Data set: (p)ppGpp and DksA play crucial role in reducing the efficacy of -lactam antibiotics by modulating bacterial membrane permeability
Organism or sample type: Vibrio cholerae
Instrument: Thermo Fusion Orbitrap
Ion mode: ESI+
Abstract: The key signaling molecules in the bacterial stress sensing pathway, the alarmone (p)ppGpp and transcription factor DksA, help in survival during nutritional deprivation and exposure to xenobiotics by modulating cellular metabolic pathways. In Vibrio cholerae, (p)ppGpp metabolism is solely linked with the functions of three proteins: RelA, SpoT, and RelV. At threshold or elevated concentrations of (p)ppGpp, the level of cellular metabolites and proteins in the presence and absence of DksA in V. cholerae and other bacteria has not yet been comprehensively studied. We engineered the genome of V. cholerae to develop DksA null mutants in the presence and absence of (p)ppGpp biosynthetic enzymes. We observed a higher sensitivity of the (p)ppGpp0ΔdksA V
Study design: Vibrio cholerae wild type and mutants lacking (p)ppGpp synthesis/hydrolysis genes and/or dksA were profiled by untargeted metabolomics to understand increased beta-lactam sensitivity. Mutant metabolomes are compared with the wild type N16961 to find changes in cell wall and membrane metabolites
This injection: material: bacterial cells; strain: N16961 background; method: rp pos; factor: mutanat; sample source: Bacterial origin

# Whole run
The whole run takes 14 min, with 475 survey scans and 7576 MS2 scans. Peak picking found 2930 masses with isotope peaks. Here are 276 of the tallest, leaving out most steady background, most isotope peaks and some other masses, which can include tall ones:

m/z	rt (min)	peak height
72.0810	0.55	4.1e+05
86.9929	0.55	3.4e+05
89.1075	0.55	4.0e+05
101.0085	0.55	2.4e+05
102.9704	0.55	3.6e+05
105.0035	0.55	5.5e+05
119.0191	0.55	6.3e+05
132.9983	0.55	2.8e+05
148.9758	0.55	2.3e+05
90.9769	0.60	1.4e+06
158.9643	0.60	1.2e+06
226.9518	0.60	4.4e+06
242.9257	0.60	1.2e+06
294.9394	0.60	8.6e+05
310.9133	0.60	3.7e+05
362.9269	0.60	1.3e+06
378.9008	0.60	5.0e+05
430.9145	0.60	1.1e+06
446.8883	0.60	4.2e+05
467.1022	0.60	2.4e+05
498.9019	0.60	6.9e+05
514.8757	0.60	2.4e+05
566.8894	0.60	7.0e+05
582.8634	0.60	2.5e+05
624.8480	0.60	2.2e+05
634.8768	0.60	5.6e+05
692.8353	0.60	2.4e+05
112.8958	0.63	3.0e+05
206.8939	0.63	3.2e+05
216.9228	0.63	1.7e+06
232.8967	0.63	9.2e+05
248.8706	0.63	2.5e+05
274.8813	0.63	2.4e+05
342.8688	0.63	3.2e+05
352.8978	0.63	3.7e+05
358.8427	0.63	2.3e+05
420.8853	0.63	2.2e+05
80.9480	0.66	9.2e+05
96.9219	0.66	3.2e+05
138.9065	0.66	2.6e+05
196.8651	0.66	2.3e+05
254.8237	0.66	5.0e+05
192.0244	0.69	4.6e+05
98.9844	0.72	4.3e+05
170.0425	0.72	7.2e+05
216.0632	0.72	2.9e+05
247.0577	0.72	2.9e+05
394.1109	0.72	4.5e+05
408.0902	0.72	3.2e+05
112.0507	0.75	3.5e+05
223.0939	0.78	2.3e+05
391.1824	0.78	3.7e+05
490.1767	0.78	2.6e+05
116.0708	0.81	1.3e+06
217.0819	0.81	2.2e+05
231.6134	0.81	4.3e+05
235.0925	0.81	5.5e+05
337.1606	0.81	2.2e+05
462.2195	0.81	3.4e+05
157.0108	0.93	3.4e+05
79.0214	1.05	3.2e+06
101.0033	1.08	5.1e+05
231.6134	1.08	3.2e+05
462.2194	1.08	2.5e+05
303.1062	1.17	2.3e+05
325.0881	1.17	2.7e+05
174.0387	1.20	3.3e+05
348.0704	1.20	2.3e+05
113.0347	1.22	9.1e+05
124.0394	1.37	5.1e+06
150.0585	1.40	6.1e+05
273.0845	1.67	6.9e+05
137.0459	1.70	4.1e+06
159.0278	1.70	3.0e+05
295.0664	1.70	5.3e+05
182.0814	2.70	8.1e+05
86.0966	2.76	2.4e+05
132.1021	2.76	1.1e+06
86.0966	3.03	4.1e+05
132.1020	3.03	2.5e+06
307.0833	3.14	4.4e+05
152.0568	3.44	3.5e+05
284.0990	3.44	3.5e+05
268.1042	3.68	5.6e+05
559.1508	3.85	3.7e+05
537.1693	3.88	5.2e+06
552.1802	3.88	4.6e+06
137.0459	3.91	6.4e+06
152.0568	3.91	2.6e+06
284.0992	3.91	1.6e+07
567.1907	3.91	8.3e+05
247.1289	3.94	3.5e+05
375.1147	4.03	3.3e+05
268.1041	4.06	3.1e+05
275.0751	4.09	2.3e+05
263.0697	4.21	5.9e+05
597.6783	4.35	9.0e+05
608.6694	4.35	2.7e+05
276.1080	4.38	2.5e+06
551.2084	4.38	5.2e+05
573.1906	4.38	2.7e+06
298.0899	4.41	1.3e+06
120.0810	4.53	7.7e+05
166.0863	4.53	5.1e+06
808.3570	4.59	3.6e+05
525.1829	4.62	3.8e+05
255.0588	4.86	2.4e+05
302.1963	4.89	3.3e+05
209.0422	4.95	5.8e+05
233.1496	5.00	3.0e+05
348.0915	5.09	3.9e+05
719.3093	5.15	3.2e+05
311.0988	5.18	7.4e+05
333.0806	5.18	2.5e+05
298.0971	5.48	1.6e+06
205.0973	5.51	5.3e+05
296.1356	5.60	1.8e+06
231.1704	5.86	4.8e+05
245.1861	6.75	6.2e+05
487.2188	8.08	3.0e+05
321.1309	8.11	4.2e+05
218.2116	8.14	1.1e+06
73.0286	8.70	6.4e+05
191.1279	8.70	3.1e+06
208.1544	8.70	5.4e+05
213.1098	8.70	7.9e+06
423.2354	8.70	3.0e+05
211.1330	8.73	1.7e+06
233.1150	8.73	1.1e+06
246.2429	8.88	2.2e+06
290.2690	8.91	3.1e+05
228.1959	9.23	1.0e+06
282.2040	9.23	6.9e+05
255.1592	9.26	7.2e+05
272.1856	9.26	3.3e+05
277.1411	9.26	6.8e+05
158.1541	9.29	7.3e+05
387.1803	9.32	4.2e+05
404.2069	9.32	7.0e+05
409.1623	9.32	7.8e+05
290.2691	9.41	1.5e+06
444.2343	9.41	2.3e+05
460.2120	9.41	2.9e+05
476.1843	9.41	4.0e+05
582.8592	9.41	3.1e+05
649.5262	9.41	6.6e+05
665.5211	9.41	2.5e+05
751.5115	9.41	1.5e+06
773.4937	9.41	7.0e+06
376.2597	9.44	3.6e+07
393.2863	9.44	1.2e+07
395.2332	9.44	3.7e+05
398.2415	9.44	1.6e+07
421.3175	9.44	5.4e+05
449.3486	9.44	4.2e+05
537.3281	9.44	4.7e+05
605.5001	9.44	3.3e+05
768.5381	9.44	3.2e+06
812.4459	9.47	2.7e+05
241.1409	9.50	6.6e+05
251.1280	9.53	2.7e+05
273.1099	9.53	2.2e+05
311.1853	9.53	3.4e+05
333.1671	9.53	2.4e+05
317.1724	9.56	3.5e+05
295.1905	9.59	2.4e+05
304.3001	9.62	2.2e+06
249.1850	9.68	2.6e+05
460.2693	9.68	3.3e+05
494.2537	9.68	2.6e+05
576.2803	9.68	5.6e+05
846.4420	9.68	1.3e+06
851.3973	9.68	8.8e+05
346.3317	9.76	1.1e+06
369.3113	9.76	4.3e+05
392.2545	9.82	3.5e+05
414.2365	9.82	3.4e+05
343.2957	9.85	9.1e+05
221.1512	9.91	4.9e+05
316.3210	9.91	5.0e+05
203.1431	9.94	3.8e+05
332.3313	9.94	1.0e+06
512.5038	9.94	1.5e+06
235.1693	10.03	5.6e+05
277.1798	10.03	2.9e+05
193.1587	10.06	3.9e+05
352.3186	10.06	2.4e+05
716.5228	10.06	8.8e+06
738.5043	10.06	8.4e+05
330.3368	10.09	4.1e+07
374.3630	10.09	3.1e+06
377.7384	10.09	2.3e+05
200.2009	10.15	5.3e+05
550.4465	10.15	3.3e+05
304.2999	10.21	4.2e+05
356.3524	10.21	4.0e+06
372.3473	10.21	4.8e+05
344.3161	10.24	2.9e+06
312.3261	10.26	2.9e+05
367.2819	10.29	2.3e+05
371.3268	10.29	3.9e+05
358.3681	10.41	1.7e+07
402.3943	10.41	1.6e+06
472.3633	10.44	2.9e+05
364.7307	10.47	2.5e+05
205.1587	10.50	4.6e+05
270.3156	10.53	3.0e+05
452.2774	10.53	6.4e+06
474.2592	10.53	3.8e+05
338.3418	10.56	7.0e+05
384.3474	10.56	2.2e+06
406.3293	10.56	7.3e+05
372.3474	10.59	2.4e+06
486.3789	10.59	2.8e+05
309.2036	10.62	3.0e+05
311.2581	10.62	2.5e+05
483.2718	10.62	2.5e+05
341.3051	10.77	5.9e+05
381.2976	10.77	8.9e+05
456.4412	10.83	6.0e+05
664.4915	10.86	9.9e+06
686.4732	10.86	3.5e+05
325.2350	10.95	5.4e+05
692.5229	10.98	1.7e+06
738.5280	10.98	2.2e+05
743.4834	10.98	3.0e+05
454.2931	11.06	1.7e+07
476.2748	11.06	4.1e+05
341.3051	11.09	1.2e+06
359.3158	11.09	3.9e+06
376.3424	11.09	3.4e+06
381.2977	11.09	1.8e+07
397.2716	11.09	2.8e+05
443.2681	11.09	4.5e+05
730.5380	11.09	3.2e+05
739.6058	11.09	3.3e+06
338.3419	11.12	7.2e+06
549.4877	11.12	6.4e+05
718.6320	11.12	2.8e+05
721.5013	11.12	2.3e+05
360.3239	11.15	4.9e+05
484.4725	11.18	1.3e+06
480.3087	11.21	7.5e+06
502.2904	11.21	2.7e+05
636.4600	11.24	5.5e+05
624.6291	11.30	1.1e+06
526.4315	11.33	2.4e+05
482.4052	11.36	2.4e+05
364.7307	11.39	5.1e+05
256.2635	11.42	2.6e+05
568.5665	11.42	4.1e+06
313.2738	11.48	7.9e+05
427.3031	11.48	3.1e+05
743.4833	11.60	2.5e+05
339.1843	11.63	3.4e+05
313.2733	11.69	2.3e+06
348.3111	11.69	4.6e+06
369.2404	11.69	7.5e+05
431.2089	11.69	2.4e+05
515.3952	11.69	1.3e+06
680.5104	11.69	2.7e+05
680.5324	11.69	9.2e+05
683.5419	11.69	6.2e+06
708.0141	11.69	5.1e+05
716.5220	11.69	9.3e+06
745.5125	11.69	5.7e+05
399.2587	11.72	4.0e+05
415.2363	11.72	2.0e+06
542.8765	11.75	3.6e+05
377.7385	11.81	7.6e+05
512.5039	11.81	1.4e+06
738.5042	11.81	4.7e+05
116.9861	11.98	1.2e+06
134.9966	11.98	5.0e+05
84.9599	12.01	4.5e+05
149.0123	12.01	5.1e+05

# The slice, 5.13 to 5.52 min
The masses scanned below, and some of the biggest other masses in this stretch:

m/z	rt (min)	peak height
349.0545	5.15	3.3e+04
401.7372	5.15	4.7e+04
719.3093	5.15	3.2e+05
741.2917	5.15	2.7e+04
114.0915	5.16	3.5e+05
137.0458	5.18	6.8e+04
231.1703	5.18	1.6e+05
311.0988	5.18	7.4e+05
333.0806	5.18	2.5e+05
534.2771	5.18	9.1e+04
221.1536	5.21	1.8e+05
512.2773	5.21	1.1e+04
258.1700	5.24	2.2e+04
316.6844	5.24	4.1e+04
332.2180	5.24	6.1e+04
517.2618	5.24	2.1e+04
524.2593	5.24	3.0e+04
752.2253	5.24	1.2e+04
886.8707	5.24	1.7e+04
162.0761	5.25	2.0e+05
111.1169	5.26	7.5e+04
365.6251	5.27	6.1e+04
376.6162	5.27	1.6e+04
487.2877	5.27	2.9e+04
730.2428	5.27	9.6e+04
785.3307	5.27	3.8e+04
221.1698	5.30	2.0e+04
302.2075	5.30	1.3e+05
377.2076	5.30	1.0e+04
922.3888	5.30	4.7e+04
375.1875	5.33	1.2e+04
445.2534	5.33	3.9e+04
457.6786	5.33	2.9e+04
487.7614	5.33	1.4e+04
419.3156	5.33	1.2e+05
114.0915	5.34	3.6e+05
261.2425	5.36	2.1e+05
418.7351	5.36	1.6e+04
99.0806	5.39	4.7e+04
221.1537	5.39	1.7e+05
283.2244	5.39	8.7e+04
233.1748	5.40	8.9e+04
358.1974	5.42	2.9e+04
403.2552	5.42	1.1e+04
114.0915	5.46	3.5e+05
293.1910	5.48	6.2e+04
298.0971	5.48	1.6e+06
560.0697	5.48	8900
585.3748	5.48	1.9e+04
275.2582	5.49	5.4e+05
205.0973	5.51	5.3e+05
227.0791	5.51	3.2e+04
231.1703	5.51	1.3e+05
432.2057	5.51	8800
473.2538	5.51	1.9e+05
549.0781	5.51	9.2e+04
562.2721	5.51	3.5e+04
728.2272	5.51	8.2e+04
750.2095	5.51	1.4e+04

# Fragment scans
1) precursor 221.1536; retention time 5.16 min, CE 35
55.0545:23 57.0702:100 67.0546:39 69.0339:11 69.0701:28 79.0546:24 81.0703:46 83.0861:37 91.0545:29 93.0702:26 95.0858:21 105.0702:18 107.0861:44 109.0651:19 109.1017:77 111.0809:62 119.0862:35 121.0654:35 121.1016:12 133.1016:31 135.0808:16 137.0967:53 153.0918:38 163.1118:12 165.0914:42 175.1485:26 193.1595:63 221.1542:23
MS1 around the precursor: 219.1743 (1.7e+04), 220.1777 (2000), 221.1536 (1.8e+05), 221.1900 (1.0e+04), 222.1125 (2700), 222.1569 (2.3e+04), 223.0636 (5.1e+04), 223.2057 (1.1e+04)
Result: The ion is C14H21O2+.
Peak formulas, by exact mass:
55.0545 = C4H7+ (C10H14O2 lost)
57.0702 = C4H9+ (C10H12O2 lost)
67.0546 = C5H7+ (C9H14O2 lost)
69.0339 = C4H5O+ (C10H16O lost)
69.0701 = C5H9+ (C9H12O2 lost)
79.0546 = C6H7+ (C8H14O2 lost)
81.0703 = C6H9+ (C8H12O2 lost)
83.0861 = C6H11+ (C8H10O2 lost)
91.0545 = C7H7+ (C7H14O2 lost)
93.0702 = C7H9+ (C7H12O2 lost)
95.0858 = C7H11+ (C7H10O2 lost)
105.0702 = C8H9+ (C6H12O2 lost)
107.0861 = C8H11+ (C6H10O2 lost)
109.0651 = C7H9O+ (C7H12O lost)
109.1017 = C8H13+ (C6H8O2 lost)
111.0809 = C7H11O+ (C7H10O lost)
119.0862 = C9H11+ (C5H10O2 lost)
121.0654 = C8H9O+ (C6H12O lost)
121.1016 = C9H13+ (C5H8O2 lost)
133.1016 = C10H13+ (C4H8O2 lost)
135.0808 = C9H11O+ (C5H10O lost)
137.0967 = C9H13O+ (C5H8O lost)
153.0918 = C9H13O2+ (C5H8 lost)
163.1118 = C11H15O+ (C3H6O lost)
165.0914 = C10H13O2+ (C4H8 lost)
175.1485 = C13H19+ (CH2O2 lost)
193.1595 = C13H21O+ (CO lost)
221.1542 = precursor

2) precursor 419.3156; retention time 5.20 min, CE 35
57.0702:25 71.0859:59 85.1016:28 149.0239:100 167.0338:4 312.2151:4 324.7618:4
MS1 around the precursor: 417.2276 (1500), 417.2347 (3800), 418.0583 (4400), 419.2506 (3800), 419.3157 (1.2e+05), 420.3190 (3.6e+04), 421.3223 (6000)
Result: Level 4: C26H42O4 | [M+H]+.
Peak formulas, by exact mass:
57.0702 = C4H9+
71.0859 = C5H11+
85.1016 = C6H13+
149.0239 = C8H5O3+
167.0338 = C8H7O4+

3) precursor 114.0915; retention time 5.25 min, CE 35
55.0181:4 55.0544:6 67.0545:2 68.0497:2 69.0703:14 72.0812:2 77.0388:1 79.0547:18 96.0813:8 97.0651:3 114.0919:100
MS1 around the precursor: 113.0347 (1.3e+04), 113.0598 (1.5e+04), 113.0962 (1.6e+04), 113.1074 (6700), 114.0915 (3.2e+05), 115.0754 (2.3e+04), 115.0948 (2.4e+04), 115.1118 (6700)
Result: The ion is C6H12NO+.
Peak formulas, by exact mass:
55.0181 = C3H3O+ (C3H9N lost)
55.0544 = C4H7+ (C2H5NO lost)
67.0545 = C5H7+ (CH5NO lost)
68.0497 = C4H6N+ (C2H6O lost)
69.0703 = C5H9+ (CH3NO lost)
72.0812 = C4H10N+ (C2H2O lost)
79.0547 = C6H7+ (H2O + NH3 lost)
96.0813 = C6H10N+ (H2O lost)
97.0651 = C6H9O+ (NH3 lost)
114.0919 = precursor

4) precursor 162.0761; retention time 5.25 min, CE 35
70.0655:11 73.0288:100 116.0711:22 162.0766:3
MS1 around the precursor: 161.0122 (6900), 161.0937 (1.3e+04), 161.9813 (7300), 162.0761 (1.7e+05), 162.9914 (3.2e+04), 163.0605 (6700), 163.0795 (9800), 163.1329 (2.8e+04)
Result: The ion is C6H12NO4+.
Peak formulas, by exact mass:
70.0655 = C4H8N+ (C2H4O4 lost)
73.0288 = C3H5O2+ (C3H7NO2 lost)
116.0711 = C5H10NO2+ (CH2O2 lost)
162.0766 = precursor

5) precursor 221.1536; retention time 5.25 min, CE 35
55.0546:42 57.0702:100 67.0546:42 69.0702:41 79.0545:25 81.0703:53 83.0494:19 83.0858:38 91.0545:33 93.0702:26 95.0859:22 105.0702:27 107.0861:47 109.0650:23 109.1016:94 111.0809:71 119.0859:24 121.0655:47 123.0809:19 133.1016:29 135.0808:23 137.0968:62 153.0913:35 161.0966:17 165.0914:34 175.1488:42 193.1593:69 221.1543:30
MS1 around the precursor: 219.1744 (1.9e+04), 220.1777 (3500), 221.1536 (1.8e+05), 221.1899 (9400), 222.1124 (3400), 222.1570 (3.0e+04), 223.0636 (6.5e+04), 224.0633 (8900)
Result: The ion is C14H21O2+.
Peak formulas, by exact mass:
55.0546 = C4H7+ (C10H14O2 lost)
57.0702 = C4H9+ (C10H12O2 lost)
67.0546 = C5H7+ (C9H14O2 lost)
69.0702 = C5H9+ (C9H12O2 lost)
79.0545 = C6H7+ (C8H14O2 lost)
81.0703 = C6H9+ (C8H12O2 lost)
83.0494 = C5H7O+ (C9H14O lost)
83.0858 = C6H11+ (C8H10O2 lost)
91.0545 = C7H7+ (C7H14O2 lost)
93.0702 = C7H9+ (C7H12O2 lost)
95.0859 = C7H11+ (C7H10O2 lost)
105.0702 = C8H9+ (C6H12O2 lost)
107.0861 = C8H11+ (C6H10O2 lost)
109.0650 = C7H9O+ (C7H12O lost)
109.1016 = C8H13+ (C6H8O2 lost)
111.0809 = C7H11O+ (C7H10O lost)
119.0859 = C9H11+ (C5H10O2 lost)
121.0655 = C8H9O+ (C6H12O lost)
123.0809 = C8H11O+ (C6H10O lost)
133.1016 = C10H13+ (C4H8O2 lost)
135.0808 = C9H11O+ (C5H10O lost)
137.0968 = C9H13O+ (C5H8O lost)
153.0913 = C9H13O2+ (C5H8 lost)
161.0966 = C11H13O+ (C3H8O lost)
165.0914 = C10H13O2+ (C4H8 lost)
175.1488 = C13H19+ (CH2O2 lost)
193.1593 = C13H21O+ (CO lost)
221.1543 = precursor

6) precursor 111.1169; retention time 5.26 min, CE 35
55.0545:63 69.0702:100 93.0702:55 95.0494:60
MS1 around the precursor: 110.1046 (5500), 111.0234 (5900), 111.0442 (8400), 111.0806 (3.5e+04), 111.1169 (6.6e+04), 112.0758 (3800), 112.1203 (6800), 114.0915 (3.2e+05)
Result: The ion is C8H15+.
Peak formulas, by exact mass:
55.0545 = C4H7+ (C4H8 lost)
69.0702 = C5H9+ (C3H6 lost)

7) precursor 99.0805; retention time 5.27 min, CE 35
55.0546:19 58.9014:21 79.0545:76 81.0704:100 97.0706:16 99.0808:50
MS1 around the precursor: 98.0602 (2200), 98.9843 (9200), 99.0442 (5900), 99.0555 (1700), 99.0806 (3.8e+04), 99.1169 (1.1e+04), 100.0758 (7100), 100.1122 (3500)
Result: C6H11O+; most likely C6H10O as [M+H]+. No structure assigned.
Peak formulas, by exact mass:
55.0546 = C4H7+ (C2H4O lost)
81.0704 = C6H9+ (H2O lost)
99.0808 = precursor
Chance of each structure for C6H10O [M+H]+:
33% Cyclohexanone, O=C1CCCCC1
4% 2-methylcyclopentanone, CC1CCCC1=O
3% cyclohex-2-en-1-ol, OC1C=CCCC1
60% not listed

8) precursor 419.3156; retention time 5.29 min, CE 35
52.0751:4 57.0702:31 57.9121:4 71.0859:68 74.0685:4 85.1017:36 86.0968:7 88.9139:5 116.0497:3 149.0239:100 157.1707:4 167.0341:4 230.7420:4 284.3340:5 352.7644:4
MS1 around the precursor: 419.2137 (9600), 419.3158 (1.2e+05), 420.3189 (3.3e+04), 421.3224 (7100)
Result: Level 4: C26H42O4 | [M+H]+.
Peak formulas, by exact mass:
57.0702 = C4H9+
71.0859 = C5H11+
85.1017 = C6H13+
149.0239 = C8H5O3+

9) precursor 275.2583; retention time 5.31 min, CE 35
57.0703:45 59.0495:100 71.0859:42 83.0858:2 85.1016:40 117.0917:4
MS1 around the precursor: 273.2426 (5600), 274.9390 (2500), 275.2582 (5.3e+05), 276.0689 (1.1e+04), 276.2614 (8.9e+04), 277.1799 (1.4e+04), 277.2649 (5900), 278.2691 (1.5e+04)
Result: C16H35O3+; most likely C16H34O3 as [M+H]+. No structure assigned.
Peak formulas, by exact mass:
57.0703 = C4H9+
59.0495 = C3H7O+
71.0859 = C5H11+
85.1016 = C6H13+ (C10H22O3 lost)
117.0917 = C6H13O2+ (C10H22O lost)
Chance of each structure for C16H34O3 [M+H]+:
11% 1-(1-decoxypropan-2-yloxy)propan-2-ol, CCCCCCCCCCOCC(C)OCC(C)O
8% CC(C)CCCC(C)CCOCC(C)OCC(C)O (in silico)
81% not listed

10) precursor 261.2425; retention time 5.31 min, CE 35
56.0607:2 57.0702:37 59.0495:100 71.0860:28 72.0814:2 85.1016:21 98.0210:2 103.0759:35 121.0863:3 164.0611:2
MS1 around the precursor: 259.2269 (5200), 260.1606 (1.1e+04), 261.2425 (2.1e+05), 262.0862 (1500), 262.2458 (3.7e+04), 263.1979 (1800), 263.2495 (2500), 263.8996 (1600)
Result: C15H33O3+; most likely C15H32O3 as [M+H]+. No structure assigned.
Peak formulas, by exact mass:
57.0702 = C4H9+
59.0495 = C3H7O+
71.0860 = C5H11+ (C10H22O3 lost)
85.1016 = C6H13+ (C9H20O3 lost)
103.0759 = C5H11O2+ (C10H22O lost)
Chance of each structure for C15H32O3 [M+H]+:
45% 1-[2-(2-methoxyethoxy)ethoxy]decane, CCCCCCCCCCOCCOCCOC
55% not listed

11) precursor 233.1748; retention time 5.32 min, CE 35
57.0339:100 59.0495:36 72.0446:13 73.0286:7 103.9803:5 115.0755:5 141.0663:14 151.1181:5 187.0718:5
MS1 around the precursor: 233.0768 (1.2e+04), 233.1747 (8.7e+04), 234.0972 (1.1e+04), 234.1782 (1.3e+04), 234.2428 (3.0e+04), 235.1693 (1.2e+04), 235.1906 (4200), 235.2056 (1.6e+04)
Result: The ion is C12H25O4+.
Peak formulas, by exact mass:
57.0339 = C3H5O+ (C9H20O3 lost)
59.0495 = C3H7O+ (C9H18O3 lost)
73.0286 = C3H5O2+ (C9H20O2 lost)
115.0755 = C6H11O2+ (C6H14O2 lost)

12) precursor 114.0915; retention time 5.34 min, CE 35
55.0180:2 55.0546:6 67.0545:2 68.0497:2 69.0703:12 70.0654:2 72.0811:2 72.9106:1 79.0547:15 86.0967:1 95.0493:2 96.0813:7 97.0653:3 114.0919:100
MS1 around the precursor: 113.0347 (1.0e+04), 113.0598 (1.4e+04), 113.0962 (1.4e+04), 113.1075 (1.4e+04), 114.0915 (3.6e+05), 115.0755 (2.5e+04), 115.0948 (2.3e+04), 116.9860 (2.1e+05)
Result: The ion is C6H12NO+.
Peak formulas, by exact mass:
55.0180 = C3H3O+ (C3H9N lost)
55.0546 = C4H7+ (C2H5NO lost)
67.0545 = C5H7+ (CH5NO lost)
68.0497 = C4H6N+ (C2H6O lost)
69.0703 = C5H9+ (CH3NO lost)
70.0654 = C4H8N+ (C2H4O lost)
72.0811 = C4H10N+ (C2H2O lost)
79.0547 = C6H7+ (H2O + NH3 lost)
86.0967 = C5H12N+ (CO lost)
96.0813 = C6H10N+ (H2O lost)
97.0653 = C6H9O+ (NH3 lost)
114.0919 = precursor

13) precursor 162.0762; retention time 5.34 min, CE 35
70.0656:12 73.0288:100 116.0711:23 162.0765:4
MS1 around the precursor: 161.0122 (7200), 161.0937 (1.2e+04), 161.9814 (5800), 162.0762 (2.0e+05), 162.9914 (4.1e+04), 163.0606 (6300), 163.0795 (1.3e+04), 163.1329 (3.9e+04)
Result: The ion is C6H12NO4+.
Peak formulas, by exact mass:
70.0656 = C4H8N+ (C2H4O4 lost)
73.0288 = C3H5O2+ (C3H7NO2 lost)
116.0711 = C5H10NO2+ (CH2O2 lost)
162.0765 = precursor

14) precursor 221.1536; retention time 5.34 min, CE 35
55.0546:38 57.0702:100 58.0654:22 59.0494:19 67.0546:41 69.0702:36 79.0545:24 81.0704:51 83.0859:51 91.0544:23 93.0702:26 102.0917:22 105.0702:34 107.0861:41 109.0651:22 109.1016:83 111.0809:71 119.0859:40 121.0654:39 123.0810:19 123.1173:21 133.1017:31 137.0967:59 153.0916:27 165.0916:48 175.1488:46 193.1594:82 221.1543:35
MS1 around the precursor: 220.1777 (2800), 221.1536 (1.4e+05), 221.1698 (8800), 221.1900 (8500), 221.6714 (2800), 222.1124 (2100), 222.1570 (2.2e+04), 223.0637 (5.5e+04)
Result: The ion is C14H21O2+.
Peak formulas, by exact mass:
55.0546 = C4H7+ (C10H14O2 lost)
57.0702 = C4H9+ (C10H12O2 lost)
59.0494 = C3H7O+ (C11H14O lost)
67.0546 = C5H7+ (C9H14O2 lost)
69.0702 = C5H9+ (C9H12O2 lost)
79.0545 = C6H7+ (C8H14O2 lost)
81.0704 = C6H9+ (C8H12O2 lost)
83.0859 = C6H11+ (C8H10O2 lost)
91.0544 = C7H7+ (C7H14O2 lost)
93.0702 = C7H9+ (C7H12O2 lost)
105.0702 = C8H9+ (C6H12O2 lost)
107.0861 = C8H11+ (C6H10O2 lost)
109.0651 = C7H9O+ (C7H12O lost)
109.1016 = C8H13+ (C6H8O2 lost)
111.0809 = C7H11O+ (C7H10O lost)
119.0859 = C9H11+ (C5H10O2 lost)
121.0654 = C8H9O+ (C6H12O lost)
123.0810 = C8H11O+ (C6H10O lost)
123.1173 = C9H15+ (C5H6O2 lost)
133.1017 = C10H13+ (C4H8O2 lost)
137.0967 = C9H13O+ (C5H8O lost)
153.0916 = C9H13O2+ (C5H8 lost)
165.0916 = C10H13O2+ (C4H8 lost)
175.1488 = C13H19+ (CH2O2 lost)
193.1594 = C13H21O+ (CO lost)
221.1543 = precursor

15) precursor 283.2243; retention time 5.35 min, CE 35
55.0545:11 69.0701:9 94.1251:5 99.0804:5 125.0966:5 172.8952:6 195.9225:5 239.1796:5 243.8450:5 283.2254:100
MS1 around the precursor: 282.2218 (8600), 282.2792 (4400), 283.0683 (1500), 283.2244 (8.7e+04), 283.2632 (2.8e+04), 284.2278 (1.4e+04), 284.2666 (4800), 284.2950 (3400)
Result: C15H32NaO3+; most likely C15H32O3 as [M+Na]+. No structure assigned. Likely class: Organooxygen compounds. This ion alone may not settle the call.
Peak formulas, by exact mass:
55.0545 = C4H7+
69.0701 = C5H9+
99.0804 = C6H11O+
125.0966 = C8H13O+
283.2254 = precursor

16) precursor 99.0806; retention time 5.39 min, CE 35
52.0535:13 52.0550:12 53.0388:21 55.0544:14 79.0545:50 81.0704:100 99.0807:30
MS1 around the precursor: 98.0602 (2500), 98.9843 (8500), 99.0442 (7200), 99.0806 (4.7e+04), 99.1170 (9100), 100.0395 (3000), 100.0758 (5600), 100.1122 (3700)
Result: The ion is C6H11O+.
Peak formulas, by exact mass:
53.0388 = C4H5+ (C2H6O lost)
55.0544 = C4H7+ (C2H4O lost)
81.0704 = C6H9+ (H2O lost)
99.0807 = precursor

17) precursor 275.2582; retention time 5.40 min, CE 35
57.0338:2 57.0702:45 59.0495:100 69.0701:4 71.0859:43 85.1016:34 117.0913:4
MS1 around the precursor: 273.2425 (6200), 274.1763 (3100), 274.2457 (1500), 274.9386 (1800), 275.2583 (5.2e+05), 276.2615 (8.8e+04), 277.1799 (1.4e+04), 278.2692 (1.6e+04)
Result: C16H35O3+; most likely C16H34O3 as [M+H]+. No structure assigned.
Peak formulas, by exact mass:
57.0702 = C4H9+
59.0495 = C3H7O+
71.0859 = C5H11+
85.1016 = C6H13+ (C10H22O3 lost)
117.0913 = C6H13O2+ (C10H22O lost)
Chance of each structure for C16H34O3 [M+H]+:
11% 1-(1-decoxypropan-2-yloxy)propan-2-ol, CCCCCCCCCCOCC(C)OCC(C)O
8% CC(C)CCCC(C)CCOCC(C)OCC(C)O (in silico)
81% not listed

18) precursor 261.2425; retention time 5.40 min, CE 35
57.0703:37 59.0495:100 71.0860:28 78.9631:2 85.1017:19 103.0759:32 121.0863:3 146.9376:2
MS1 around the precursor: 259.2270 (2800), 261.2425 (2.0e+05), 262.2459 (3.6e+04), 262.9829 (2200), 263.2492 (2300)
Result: C15H33O3+; most likely C15H32O3 as [M+H]+. No structure assigned.
Peak formulas, by exact mass:
57.0703 = C4H9+
59.0495 = C3H7O+
71.0860 = C5H11+ (C10H22O3 lost)
85.1017 = C6H13+ (C9H20O3 lost)
103.0759 = C5H11O2+ (C10H22O lost)
Chance of each structure for C15H32O3 [M+H]+:
45% 1-[2-(2-methoxyethoxy)ethoxy]decane, CCCCCCCCCCOCCOCCOC
55% not listed

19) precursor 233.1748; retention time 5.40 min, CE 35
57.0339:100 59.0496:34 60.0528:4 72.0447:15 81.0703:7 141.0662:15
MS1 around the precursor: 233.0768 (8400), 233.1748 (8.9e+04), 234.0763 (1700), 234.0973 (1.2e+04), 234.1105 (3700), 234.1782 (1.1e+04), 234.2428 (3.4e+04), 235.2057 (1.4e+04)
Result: The ion is C12H25O4+.
Peak formulas, by exact mass:
57.0339 = C3H5O+ (C9H20O3 lost)
59.0496 = C3H7O+ (C9H18O3 lost)
81.0703 = C6H9+

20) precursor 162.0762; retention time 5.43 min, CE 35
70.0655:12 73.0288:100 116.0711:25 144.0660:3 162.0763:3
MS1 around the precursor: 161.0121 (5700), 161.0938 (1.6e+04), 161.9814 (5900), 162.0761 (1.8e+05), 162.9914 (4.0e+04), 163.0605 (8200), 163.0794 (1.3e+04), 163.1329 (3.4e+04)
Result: The ion is C6H12NO4+.
Peak formulas, by exact mass:
70.0655 = C4H8N+ (C2H4O4 lost)
73.0288 = C3H5O2+ (C3H7NO2 lost)
116.0711 = C5H10NO2+ (CH2O2 lost)
162.0763 = precursor

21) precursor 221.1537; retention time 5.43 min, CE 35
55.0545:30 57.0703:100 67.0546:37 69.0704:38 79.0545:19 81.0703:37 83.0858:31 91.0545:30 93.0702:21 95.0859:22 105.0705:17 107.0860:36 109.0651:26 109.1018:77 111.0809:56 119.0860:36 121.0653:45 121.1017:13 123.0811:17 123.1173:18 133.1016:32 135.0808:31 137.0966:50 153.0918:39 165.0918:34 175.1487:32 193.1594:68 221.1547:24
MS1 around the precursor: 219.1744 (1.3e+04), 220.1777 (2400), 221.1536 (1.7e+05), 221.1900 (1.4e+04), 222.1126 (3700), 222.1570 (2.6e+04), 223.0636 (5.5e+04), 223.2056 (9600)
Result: The ion is C14H21O2+.
Peak formulas, by exact mass:
55.0545 = C4H7+ (C10H14O2 lost)
57.0703 = C4H9+ (C10H12O2 lost)
67.0546 = C5H7+ (C9H14O2 lost)
69.0704 = C5H9+ (C9H12O2 lost)
79.0545 = C6H7+ (C8H14O2 lost)
81.0703 = C6H9+ (C8H12O2 lost)
83.0858 = C6H11+ (C8H10O2 lost)
91.0545 = C7H7+ (C7H14O2 lost)
93.0702 = C7H9+ (C7H12O2 lost)
95.0859 = C7H11+ (C7H10O2 lost)
105.0705 = C8H9+ (C6H12O2 lost)
107.0860 = C8H11+ (C6H10O2 lost)
109.0651 = C7H9O+ (C7H12O lost)
109.1018 = C8H13+ (C6H8O2 lost)
111.0809 = C7H11O+ (C7H10O lost)
119.0860 = C9H11+ (C5H10O2 lost)
121.0653 = C8H9O+ (C6H12O lost)
121.1017 = C9H13+ (C5H8O2 lost)
123.0811 = C8H11O+ (C6H10O lost)
123.1173 = C9H15+ (C5H6O2 lost)
133.1016 = C10H13+ (C4H8O2 lost)
135.0808 = C9H11O+ (C5H10O lost)
137.0966 = C9H13O+ (C5H8O lost)
153.0918 = C9H13O2+ (C5H8 lost)
165.0918 = C10H13O2+ (C4H8 lost)
175.1487 = C13H19+ (CH2O2 lost)
193.1594 = C13H21O+ (CO lost)
221.1547 = precursor

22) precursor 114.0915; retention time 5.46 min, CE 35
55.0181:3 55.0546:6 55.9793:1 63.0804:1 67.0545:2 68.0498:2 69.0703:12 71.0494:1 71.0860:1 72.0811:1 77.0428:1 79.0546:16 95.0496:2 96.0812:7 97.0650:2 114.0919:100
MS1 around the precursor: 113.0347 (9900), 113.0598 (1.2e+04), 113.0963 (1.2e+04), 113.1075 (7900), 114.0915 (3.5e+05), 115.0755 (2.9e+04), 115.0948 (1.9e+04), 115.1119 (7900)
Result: The ion is C6H12NO+.
Peak formulas, by exact mass:
55.0181 = C3H3O+ (C3H9N lost)
55.0546 = C4H7+ (C2H5NO lost)
67.0545 = C5H7+ (CH5NO lost)
68.0498 = C4H6N+ (C2H6O lost)
69.0703 = C5H9+ (CH3NO lost)
71.0494 = C4H7O+ (C2H5N lost)
71.0860 = C5H11+ (HNCO lost)
72.0811 = C4H10N+ (C2H2O lost)
79.0546 = C6H7+ (H2O + NH3 lost)
96.0812 = C6H10N+ (H2O lost)
97.0650 = C6H9O+ (NH3 lost)
114.0919 = precursor

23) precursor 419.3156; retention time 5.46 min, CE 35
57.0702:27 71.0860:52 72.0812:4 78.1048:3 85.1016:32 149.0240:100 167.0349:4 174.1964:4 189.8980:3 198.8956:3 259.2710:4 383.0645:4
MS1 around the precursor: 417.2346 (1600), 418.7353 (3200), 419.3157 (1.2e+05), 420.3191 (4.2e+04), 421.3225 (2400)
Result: Ion C26H43O4+; neutral C26H42O4, RDBE 6; structure open.
Peak formulas, by exact mass:
57.0702 = C4H9+
71.0860 = C5H11+
85.1016 = C6H13+
149.0240 = C8H5O3+
167.0349 = C8H7O4+

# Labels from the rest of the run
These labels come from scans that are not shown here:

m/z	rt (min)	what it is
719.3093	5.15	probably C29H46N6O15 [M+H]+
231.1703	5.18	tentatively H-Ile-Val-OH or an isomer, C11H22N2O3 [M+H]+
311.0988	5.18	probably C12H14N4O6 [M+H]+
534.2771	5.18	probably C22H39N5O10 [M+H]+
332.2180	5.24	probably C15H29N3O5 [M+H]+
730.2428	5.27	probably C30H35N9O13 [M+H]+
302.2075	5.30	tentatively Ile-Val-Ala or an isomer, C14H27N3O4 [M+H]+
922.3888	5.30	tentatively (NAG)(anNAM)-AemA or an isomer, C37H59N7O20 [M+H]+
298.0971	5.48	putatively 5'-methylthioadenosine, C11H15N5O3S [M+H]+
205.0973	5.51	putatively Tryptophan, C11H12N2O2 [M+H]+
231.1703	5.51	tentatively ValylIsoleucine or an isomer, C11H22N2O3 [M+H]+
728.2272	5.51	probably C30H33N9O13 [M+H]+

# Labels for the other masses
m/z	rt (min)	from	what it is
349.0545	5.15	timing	probably [M+K]+ of the molecule that gives 311.0988 (C12H14N4O6)
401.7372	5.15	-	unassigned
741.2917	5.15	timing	probably [M+Na]+ of the molecule that gives 719.3093 (C29H46N6O15)
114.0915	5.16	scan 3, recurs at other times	C6H12NO+ (perhaps background, or a peak's tail)
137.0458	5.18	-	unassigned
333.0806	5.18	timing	probably [M+Na]+ of the molecule that gives 311.0988 (C12H14N4O6)
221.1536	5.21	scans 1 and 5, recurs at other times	C14H21O2+ (perhaps background, or a peak's tail)
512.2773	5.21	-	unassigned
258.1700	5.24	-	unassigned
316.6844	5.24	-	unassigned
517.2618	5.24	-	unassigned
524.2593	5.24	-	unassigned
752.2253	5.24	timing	probably [M+Na]+ of the molecule that gives 730.2428 (C30H35N9O13)
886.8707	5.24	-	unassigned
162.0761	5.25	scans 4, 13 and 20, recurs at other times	C6H12NO4+ (perhaps background, or a peak's tail)
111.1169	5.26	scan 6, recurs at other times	C8H15+ (perhaps background, or a peak's tail)
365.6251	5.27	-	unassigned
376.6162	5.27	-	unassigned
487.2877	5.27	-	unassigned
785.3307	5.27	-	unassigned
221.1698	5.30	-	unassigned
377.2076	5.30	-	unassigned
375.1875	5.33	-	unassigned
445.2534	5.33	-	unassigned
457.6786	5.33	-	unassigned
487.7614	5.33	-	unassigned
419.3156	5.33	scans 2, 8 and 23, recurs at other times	probably C26H42O4 [M+H]+ (perhaps background, or a peak's tail)
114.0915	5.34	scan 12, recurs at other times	C6H12NO+ (perhaps background, or a peak's tail)
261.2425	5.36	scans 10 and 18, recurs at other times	probably C15H32O3 [M+H]+ (perhaps background, or a peak's tail)
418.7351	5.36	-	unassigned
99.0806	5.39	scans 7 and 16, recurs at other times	probably C6H10O [M+H]+ (perhaps background, or a peak's tail)
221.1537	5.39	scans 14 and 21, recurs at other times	C14H21O2+ (perhaps background, or a peak's tail)
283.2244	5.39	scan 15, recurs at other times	probably C15H32O3 [M+Na]+ (perhaps background, or a peak's tail)
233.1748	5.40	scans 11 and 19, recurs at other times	C12H25O4+ (perhaps background, or a peak's tail)
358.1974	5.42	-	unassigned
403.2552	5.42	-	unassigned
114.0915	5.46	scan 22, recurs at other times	C6H12NO+ (perhaps background, or a peak's tail)
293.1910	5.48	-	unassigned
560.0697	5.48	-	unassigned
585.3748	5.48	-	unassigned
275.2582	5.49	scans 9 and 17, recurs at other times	probably C16H34O3 [M+H]+ (perhaps background, or a peak's tail)
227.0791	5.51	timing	probably [M+Na]+ of the molecule that gives 205.0973 (putatively Tryptophan)
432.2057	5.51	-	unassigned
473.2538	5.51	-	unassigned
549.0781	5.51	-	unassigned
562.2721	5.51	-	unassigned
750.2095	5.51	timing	probably [M+Na]+ of the molecule that gives 728.2272 (C30H33N9O13)

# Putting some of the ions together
- At 5.15 min, 2 masses probably come from one molecule, C29H46N6O15: 719.3093 [M+H]+ and 741.2917 [M+Na]+.
- At 5.18 min, 3 masses probably come from one molecule, C12H14N4O6: 311.0988 [M+H]+, 333.0806 [M+Na]+ and 349.0545 [M+K]+.
- At 5.27 min, 2 masses probably come from one molecule, C30H35N9O13: 730.2428 [M+H]+ and 752.2253 [M+Na]+.
- At 5.51 min, 2 masses probably come from one molecule, putatively Tryptophan (C11H12N2O2): 205.0973 [M+H]+ and 227.0791 [M+Na]+.
- At 5.51 min, 2 masses probably come from one molecule, C30H33N9O13: 728.2272 [M+H]+ and 750.2095 [M+Na]+.